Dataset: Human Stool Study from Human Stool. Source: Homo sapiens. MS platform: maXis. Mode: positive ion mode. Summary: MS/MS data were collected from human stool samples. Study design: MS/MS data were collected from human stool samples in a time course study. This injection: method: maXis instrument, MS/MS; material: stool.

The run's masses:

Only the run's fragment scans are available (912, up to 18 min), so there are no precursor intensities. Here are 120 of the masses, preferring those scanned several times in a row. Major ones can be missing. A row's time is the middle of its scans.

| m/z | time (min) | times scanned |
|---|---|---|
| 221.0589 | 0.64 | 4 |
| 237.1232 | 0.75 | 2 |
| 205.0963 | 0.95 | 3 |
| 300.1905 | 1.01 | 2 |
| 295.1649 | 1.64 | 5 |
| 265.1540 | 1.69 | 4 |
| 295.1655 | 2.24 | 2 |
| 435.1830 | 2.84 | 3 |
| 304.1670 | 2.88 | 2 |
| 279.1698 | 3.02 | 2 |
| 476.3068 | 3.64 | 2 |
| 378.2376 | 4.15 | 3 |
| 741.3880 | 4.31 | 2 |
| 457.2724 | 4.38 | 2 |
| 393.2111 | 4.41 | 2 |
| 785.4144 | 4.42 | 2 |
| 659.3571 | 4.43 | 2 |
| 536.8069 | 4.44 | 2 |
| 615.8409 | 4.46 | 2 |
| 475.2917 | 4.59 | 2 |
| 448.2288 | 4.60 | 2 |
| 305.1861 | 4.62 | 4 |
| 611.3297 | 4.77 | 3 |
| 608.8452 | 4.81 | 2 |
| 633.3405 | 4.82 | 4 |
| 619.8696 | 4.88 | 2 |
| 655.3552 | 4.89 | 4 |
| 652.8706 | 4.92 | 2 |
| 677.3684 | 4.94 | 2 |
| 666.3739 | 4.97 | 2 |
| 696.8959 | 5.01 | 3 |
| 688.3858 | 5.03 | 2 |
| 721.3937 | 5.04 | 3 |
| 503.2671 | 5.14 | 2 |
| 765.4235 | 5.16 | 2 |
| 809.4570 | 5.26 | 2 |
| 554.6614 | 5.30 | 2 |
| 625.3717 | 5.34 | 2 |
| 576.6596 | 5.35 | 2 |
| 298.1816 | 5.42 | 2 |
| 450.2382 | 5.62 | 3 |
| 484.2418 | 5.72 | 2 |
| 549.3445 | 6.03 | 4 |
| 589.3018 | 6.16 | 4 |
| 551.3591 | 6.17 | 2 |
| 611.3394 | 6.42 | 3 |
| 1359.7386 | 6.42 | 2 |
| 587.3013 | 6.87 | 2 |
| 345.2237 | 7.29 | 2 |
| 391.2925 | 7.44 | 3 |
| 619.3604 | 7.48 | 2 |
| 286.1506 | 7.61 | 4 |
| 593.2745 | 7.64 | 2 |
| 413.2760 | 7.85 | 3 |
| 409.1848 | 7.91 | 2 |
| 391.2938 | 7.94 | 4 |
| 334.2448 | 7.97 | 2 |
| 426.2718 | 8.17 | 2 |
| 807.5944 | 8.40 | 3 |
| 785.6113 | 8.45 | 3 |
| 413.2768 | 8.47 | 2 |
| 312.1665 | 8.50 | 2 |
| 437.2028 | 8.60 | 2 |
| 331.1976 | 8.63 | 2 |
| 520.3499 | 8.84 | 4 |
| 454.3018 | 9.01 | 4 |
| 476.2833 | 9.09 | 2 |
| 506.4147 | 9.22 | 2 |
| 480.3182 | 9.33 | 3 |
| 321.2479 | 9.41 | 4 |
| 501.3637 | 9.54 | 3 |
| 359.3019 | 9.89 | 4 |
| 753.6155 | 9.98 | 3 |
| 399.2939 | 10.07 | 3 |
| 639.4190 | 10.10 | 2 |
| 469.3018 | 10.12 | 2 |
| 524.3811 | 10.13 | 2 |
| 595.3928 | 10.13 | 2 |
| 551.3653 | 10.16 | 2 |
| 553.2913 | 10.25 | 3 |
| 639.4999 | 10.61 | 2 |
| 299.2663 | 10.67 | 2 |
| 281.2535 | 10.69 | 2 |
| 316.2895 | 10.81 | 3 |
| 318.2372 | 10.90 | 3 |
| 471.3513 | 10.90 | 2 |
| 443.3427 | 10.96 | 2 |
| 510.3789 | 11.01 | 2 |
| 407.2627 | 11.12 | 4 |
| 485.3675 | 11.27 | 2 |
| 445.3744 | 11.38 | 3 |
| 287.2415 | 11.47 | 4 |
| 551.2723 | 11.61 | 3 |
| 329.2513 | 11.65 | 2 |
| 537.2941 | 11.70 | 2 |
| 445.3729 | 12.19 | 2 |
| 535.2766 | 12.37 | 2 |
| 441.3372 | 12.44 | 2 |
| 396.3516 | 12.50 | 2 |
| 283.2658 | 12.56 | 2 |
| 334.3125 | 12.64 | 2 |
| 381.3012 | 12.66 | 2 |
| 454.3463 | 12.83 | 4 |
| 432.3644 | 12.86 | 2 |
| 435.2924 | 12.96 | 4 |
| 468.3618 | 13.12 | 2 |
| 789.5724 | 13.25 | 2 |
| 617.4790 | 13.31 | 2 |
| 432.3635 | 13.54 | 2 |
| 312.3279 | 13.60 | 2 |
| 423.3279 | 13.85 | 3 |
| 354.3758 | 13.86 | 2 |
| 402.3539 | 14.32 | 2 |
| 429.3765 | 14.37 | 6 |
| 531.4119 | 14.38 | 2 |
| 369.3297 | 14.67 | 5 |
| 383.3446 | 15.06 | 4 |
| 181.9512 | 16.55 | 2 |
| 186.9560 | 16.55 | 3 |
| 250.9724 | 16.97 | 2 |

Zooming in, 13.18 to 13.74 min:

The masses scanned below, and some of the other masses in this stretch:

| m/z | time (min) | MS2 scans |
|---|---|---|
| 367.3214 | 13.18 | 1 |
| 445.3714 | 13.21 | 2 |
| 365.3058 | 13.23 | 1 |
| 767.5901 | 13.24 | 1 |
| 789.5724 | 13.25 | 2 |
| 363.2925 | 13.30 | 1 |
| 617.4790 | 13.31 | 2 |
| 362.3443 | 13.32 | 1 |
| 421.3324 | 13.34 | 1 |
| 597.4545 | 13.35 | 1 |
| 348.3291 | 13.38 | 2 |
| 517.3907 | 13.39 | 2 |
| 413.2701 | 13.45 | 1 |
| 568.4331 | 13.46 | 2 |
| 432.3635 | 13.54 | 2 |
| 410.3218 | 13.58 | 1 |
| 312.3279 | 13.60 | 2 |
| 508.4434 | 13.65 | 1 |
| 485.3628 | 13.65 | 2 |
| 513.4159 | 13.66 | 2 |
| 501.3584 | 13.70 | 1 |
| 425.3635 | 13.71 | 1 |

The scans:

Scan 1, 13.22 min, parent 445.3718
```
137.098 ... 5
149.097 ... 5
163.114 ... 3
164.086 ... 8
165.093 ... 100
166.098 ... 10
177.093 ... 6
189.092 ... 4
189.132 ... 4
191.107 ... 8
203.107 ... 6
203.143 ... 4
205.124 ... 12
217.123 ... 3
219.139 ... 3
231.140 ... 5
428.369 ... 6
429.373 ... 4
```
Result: Best ion formula, uncertain: C29H49O3+. Likely class: Prenol lipids.
Annotated peaks:
- 231.140: C15H19O2+
- 205.124: C13H17O2+
- 203.107: C13H15O2+
- 191.107: C12H15O2+
- 177.093: C11H13O2+
- 165.093: C10H13O2+
- 149.097: C10H13O+
- 137.098: C9H13O+
Possible structures for C29H48O3 [M+H]+ (probability):
- Cc1c(C)c2c(c(C)c1O)CC(=O)C(C)(CCCC(C)CCCC(C)CCCC(C)C)O2, p=7%
- Cc1c(C)c2c(c(C)c1O)CCC(C)(CCCC(C)CCCC(C)CCCC1(C)CO1)O2 (in silico), p=6%
- Cc1c(C)c2c(c(C)c1O)CCC(C)(CCCC(C)CCCC(C)CCCC(C)C=O)O2 (in silico), p=5%
- other, p=82%

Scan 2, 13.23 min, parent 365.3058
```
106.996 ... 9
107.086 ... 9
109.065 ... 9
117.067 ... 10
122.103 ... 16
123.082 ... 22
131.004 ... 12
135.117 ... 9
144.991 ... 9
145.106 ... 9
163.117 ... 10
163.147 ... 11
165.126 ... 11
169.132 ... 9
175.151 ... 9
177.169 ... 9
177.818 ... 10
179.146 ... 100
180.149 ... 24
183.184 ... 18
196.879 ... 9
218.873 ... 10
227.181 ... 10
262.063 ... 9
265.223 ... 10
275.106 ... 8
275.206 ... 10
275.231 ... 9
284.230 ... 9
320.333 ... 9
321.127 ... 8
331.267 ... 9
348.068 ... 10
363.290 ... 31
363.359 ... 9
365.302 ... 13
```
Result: Best ion formula, uncertain: C23H41O3+.

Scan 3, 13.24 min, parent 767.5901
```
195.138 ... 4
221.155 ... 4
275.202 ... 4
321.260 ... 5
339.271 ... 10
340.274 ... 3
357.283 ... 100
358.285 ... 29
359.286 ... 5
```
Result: Likely formula C48H78O7 ([M+H]+, ion C48H79O7+). Likely class: Steroids and steroid derivatives.
Annotated peaks:
- 357.283: C24H37O2+
- 339.271: C24H35O+
- 321.260: C24H33+
- 275.202: C18H27O2+
Possible structures for C48H78O7 [M+H]+ (probability):
- CC(CCC(=O)OC1CCC2(C)C(C1)CC(O)C1C2CCC2(C)C(C(C)CCC(=O)O)CCC12)C1CCC2C3C(O)CC4CC(O)CCC4(C)C3CCC12C, p=12%
- CC(CCC(=O)OC1CCC2(C)C(CCC3C2CC(O)C2(C)C(C(C)CCC(=O)O)CCC32)C1)C1CCC2C3CCC4CC(O)CCC4(C)C3CC(O)C12C, p=8%
- CC(CCC(=O)O)C1CCC2C3C(O)CC4CC(OC(=O)CCC(C)C5CCC6C7CCC8CC(O)CCC8(C)C7CC(O)C56C)CCC4(C)C3CCC12C, p=3%
- CC(CCC(=O)OC1CCC2(C)C(C1)CC(O)C1C2CCC2(C)C(C(C)CCC(=O)O)CCC12)C1CCC2C3CC(O)C4CC(O)CCC4(C)C3CCC12C, p=3%
- CC(CCC(=O)OC1CC2CC(O)CCC2(C)C2CCC3(C)C(C(C)CCC(=O)O)CCC3C12)C1CCC2C3C(O)CC4CC(O)CCC4(C)C3CCC12C, p=3%
- other, p=71%

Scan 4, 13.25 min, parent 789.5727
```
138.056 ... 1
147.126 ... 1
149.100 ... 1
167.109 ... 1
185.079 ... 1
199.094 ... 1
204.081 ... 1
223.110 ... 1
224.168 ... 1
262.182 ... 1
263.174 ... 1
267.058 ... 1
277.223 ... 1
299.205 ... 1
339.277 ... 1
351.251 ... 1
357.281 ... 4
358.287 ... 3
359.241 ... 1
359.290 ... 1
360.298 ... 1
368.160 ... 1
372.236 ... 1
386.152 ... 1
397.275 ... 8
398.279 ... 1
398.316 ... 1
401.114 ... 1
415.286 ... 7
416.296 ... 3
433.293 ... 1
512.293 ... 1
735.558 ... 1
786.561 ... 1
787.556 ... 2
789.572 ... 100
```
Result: Appears at about the same time as scan 3, and the two masses fit one molecule, C48H78O7, as [M+H]+ there and [M+Na]+ here. That would make the ion C48H78NaO7+.
Annotated peaks:
- 789.572: C48H78NaO7+ (precursor)
- 357.281: C24H37O2+
- 199.094: C8H16NaO4+
- 167.109: C10H15O2+
Possible structures for C48H78O7 [M+Na]+ (probability):
- CC(CCC(=O)O)C1CCC2C3C(O)CC4CC(OC(=O)CCC(C)C5CCC6C7CCC8CC(O)CCC8(C)C7CC(O)C56C)CCC4(C)C3CCC12C, p=8%
- CC(CCC(=O)OC1CCC2(C)C(CCC3C2CC(O)C2(C)C(C(C)CCC(=O)O)CCC32)C1)C1CCC2C3CCC4CC(O)CCC4(C)C3CC(O)C12C, p=4%
- CC(CCC(=O)OC1CCC2(C)C(C1)CC(O)C1C2CCC2(C)C(C(C)CCC(=O)O)CCC12)C1CCC2C3C(O)CC4CC(O)CCC4(C)C3CCC12C, p=3%
- other, p=85%

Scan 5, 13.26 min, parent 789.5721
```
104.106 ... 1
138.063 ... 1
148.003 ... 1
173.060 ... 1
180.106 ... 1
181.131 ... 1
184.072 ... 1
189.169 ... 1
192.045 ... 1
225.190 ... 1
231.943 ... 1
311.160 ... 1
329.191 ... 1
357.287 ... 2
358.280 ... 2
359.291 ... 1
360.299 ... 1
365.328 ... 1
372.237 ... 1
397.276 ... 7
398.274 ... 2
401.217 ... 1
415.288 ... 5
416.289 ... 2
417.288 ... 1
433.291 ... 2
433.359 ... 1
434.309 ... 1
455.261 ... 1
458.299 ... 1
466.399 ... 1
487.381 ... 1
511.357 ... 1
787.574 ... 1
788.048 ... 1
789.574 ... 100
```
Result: Comes out with scan 3, and the two masses fit one molecule, C48H78O7, as [M+H]+ there and [M+Na]+ here. [M+Na]+ of C48H78O7; a weak lead is CC(CCC(=O)O)C1CCC2C3C(O)CC4CC(OC(=O)CCC(C)C5CCC6C7CCC8CC(O)CCC8(C)C7CC(O)C56C)CCC4(C)C3CCC12C or something close to it. A better scan would help confirm this.
Annotated peaks:
- 417.288: C22H41O7+
- 415.288: C26H39O4+
- 311.160: C18H24NaO3+
- 173.060: C11H9O2+
Possible structures for C48H78O7 [M+Na]+ (probability):
- CC(CCC(=O)O)C1CCC2C3C(O)CC4CC(OC(=O)CCC(C)C5CCC6C7CCC8CC(O)CCC8(C)C7CC(O)C56C)CCC4(C)C3CCC12C, p=11%
- CC(CCC(=O)OC1CCC2(C)C(CCC3C2CC(O)C2(C)C(C(C)CCC(=O)O)CCC32)C1)C1CCC2C3CCC4CC(O)CCC4(C)C3CC(O)C12C, p=6%
- CC(CCC(=O)OC1CCC2(C)C(C1)CC(O)C1C2CCC2(C)C(C(C)CCC(=O)O)CCC12)C1CCC2C3C(O)CC4CC(O)CCC4(C)C3CCC12C, p=5%
- other, p=78%

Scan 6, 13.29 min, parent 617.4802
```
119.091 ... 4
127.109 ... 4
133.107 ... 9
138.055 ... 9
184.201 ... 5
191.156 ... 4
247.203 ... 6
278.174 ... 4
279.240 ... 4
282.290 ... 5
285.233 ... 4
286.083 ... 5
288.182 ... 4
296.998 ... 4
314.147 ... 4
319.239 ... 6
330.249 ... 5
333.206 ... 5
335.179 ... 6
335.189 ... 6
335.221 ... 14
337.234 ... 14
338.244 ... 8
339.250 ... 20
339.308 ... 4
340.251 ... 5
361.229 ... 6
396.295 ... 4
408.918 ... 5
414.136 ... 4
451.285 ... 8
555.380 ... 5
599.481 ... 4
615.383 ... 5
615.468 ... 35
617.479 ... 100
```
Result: Best ion formula, uncertain: C36H66NaO6+. A better scan would help confirm this.

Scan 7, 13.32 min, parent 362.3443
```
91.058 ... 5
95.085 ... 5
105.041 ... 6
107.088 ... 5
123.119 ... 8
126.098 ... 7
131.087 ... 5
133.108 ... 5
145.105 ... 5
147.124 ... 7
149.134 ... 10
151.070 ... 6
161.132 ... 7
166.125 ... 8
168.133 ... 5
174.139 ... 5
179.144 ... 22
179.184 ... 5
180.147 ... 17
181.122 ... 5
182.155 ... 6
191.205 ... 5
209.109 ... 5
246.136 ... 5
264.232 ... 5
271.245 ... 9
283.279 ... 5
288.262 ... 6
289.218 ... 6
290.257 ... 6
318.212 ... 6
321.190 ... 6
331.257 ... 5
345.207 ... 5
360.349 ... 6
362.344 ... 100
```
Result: Best ion formula, uncertain: C24H44NO+. A better scan would help confirm this.

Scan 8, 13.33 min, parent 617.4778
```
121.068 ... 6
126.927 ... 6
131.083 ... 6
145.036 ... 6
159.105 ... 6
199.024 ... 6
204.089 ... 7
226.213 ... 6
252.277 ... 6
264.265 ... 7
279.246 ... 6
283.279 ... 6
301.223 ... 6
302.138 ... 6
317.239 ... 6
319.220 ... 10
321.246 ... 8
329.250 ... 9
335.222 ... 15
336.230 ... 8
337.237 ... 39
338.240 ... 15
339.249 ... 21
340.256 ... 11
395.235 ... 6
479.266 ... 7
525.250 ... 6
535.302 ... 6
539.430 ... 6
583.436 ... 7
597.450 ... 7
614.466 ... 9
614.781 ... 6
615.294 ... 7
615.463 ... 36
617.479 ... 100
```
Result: Best ion formula, uncertain: C36H66NaO6+. A better scan would help confirm this.

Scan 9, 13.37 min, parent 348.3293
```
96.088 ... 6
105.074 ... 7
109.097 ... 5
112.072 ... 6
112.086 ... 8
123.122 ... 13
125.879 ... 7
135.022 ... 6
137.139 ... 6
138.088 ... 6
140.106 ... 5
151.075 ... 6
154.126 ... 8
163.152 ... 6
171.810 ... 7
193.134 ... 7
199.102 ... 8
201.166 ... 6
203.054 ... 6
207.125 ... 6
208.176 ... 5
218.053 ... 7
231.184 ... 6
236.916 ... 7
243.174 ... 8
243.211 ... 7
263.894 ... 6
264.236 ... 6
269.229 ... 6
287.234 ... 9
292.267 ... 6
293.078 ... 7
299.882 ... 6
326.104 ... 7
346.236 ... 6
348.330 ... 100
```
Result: Best ion formula, uncertain: C23H42NO+. A better scan would help confirm this.

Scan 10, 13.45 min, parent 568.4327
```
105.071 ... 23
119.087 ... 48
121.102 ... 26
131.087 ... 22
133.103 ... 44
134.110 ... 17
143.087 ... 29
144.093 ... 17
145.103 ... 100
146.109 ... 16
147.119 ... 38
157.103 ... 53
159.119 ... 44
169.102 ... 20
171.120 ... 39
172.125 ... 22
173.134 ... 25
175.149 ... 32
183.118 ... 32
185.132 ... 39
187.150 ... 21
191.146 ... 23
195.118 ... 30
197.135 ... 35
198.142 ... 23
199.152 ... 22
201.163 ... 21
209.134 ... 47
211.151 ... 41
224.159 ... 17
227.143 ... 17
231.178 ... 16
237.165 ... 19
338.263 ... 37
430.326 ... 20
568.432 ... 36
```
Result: Low-mass fragments fit 121.102 C9H13+.

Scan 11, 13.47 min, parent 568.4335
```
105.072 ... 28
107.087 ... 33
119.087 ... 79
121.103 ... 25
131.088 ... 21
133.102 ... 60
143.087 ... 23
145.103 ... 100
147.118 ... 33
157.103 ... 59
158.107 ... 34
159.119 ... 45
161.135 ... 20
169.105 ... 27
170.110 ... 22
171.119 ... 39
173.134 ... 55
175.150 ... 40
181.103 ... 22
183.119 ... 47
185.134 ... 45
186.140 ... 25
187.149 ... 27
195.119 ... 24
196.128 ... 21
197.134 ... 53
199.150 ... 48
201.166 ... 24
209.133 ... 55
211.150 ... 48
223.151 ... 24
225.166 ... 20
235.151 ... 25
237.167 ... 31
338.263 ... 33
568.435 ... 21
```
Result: Low-mass fragments fit 107.087 C8H11+.

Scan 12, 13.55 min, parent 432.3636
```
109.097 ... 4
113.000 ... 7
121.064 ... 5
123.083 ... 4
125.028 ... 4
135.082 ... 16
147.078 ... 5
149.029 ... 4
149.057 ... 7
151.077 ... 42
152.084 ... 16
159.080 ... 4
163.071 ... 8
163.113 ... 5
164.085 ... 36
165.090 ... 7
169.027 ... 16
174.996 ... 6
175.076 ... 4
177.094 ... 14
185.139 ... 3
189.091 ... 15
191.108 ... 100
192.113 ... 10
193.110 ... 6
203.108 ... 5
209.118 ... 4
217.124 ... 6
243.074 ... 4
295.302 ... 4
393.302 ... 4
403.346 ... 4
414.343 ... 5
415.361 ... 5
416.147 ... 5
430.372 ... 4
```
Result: Tentative formulas, best first: C24H50NO5+, score 0.15.

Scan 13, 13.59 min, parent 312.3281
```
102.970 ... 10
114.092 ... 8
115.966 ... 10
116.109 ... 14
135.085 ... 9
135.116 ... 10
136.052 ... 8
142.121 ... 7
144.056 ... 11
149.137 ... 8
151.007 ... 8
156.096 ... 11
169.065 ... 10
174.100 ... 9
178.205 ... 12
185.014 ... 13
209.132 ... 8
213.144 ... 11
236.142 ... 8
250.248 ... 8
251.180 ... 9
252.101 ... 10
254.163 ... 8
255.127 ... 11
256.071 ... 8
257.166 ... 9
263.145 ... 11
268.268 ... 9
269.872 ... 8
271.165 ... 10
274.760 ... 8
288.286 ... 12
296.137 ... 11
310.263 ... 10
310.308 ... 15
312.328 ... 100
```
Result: Best ion formula, uncertain: C20H42NO+. A better scan would help confirm this.

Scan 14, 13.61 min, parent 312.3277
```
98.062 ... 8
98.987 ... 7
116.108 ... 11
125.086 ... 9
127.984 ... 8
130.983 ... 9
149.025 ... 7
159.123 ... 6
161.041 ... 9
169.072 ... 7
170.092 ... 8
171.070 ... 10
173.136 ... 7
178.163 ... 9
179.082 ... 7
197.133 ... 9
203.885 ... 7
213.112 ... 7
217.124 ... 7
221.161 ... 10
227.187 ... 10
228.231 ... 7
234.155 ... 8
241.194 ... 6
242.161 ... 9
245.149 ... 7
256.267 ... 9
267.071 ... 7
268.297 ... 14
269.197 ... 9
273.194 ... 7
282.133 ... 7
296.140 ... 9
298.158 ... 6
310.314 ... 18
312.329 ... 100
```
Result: Best ion formula, uncertain: C20H42NO+. A better scan would help confirm this.

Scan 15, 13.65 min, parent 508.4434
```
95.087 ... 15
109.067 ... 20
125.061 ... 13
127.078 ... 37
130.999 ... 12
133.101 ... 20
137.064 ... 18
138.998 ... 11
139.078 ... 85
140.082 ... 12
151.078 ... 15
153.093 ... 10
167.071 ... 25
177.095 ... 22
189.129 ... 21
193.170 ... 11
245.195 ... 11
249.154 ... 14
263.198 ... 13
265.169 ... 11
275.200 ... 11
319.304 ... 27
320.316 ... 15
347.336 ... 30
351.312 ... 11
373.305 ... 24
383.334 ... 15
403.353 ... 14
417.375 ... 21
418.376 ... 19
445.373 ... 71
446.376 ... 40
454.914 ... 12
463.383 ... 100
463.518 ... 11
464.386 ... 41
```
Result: Neutral losses: C2H7N to 463.383. Low-mass fragments fit 95.087 C7H11+.

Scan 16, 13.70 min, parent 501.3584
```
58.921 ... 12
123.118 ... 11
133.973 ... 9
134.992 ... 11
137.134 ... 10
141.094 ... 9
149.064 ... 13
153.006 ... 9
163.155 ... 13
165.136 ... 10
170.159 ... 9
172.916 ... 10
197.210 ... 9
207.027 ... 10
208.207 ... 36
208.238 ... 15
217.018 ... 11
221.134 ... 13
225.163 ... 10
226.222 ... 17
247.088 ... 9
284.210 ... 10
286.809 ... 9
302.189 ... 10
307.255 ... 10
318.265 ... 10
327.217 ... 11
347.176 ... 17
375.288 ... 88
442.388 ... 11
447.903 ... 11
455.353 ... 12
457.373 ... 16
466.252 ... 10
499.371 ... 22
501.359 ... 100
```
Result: Neutral losses: CO2 to 457.373, CH2O2 to 455.353. Low-mass fragments fit 163.155 C6H19N4O+, 123.118 C9H15+.

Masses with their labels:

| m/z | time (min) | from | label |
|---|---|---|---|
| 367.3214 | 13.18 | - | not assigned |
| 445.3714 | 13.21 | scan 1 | tentatively C29H49O3+ |
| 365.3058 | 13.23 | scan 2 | tentatively C23H41O3+ |
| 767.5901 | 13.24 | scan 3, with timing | probably [M+H]+ of the molecule that gives 789.5724 (C48H78O7) |
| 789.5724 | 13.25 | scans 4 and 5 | tentatively CC(CCC(=O)O)C1CCC2C3C(O)CC4CC(OC(=O)CCC(C)C5CCC6C7CCC8CC(O)CCC8(C)C7CC(O)C56C)CCC4(C)C3CCC12C or an isomer, C48H78O7 [M+Na]+ |
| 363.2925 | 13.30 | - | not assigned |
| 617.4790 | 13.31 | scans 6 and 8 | tentatively C36H66NaO6+ |
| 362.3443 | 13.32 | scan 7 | tentatively C24H44NO+ |
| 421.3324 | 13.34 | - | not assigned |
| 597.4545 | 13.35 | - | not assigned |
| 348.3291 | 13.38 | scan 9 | tentatively C23H42NO+ |
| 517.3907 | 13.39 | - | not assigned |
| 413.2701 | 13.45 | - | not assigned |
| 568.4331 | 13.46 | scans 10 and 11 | not assigned |
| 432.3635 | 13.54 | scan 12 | not assigned |
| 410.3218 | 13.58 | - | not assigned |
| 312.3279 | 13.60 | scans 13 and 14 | tentatively C20H42NO+ |
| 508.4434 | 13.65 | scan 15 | not assigned |
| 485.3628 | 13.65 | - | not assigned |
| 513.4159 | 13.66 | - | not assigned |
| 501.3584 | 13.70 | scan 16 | not assigned |
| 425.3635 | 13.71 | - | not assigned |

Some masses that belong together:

- At 13.25 min, 2 masses probably come from one molecule, tentatively CC(CCC(=O)O)C1CCC2C3C(O)CC4CC(OC(=O)CCC(C)C5CCC6C7CCC8CC(O)CCC8(C)C7CC(O)C56C)CCC4(C)C3CCC12C or an isomer (C48H78O7): 789.5724 [M+Na]+ and 767.5901 [M+H]+.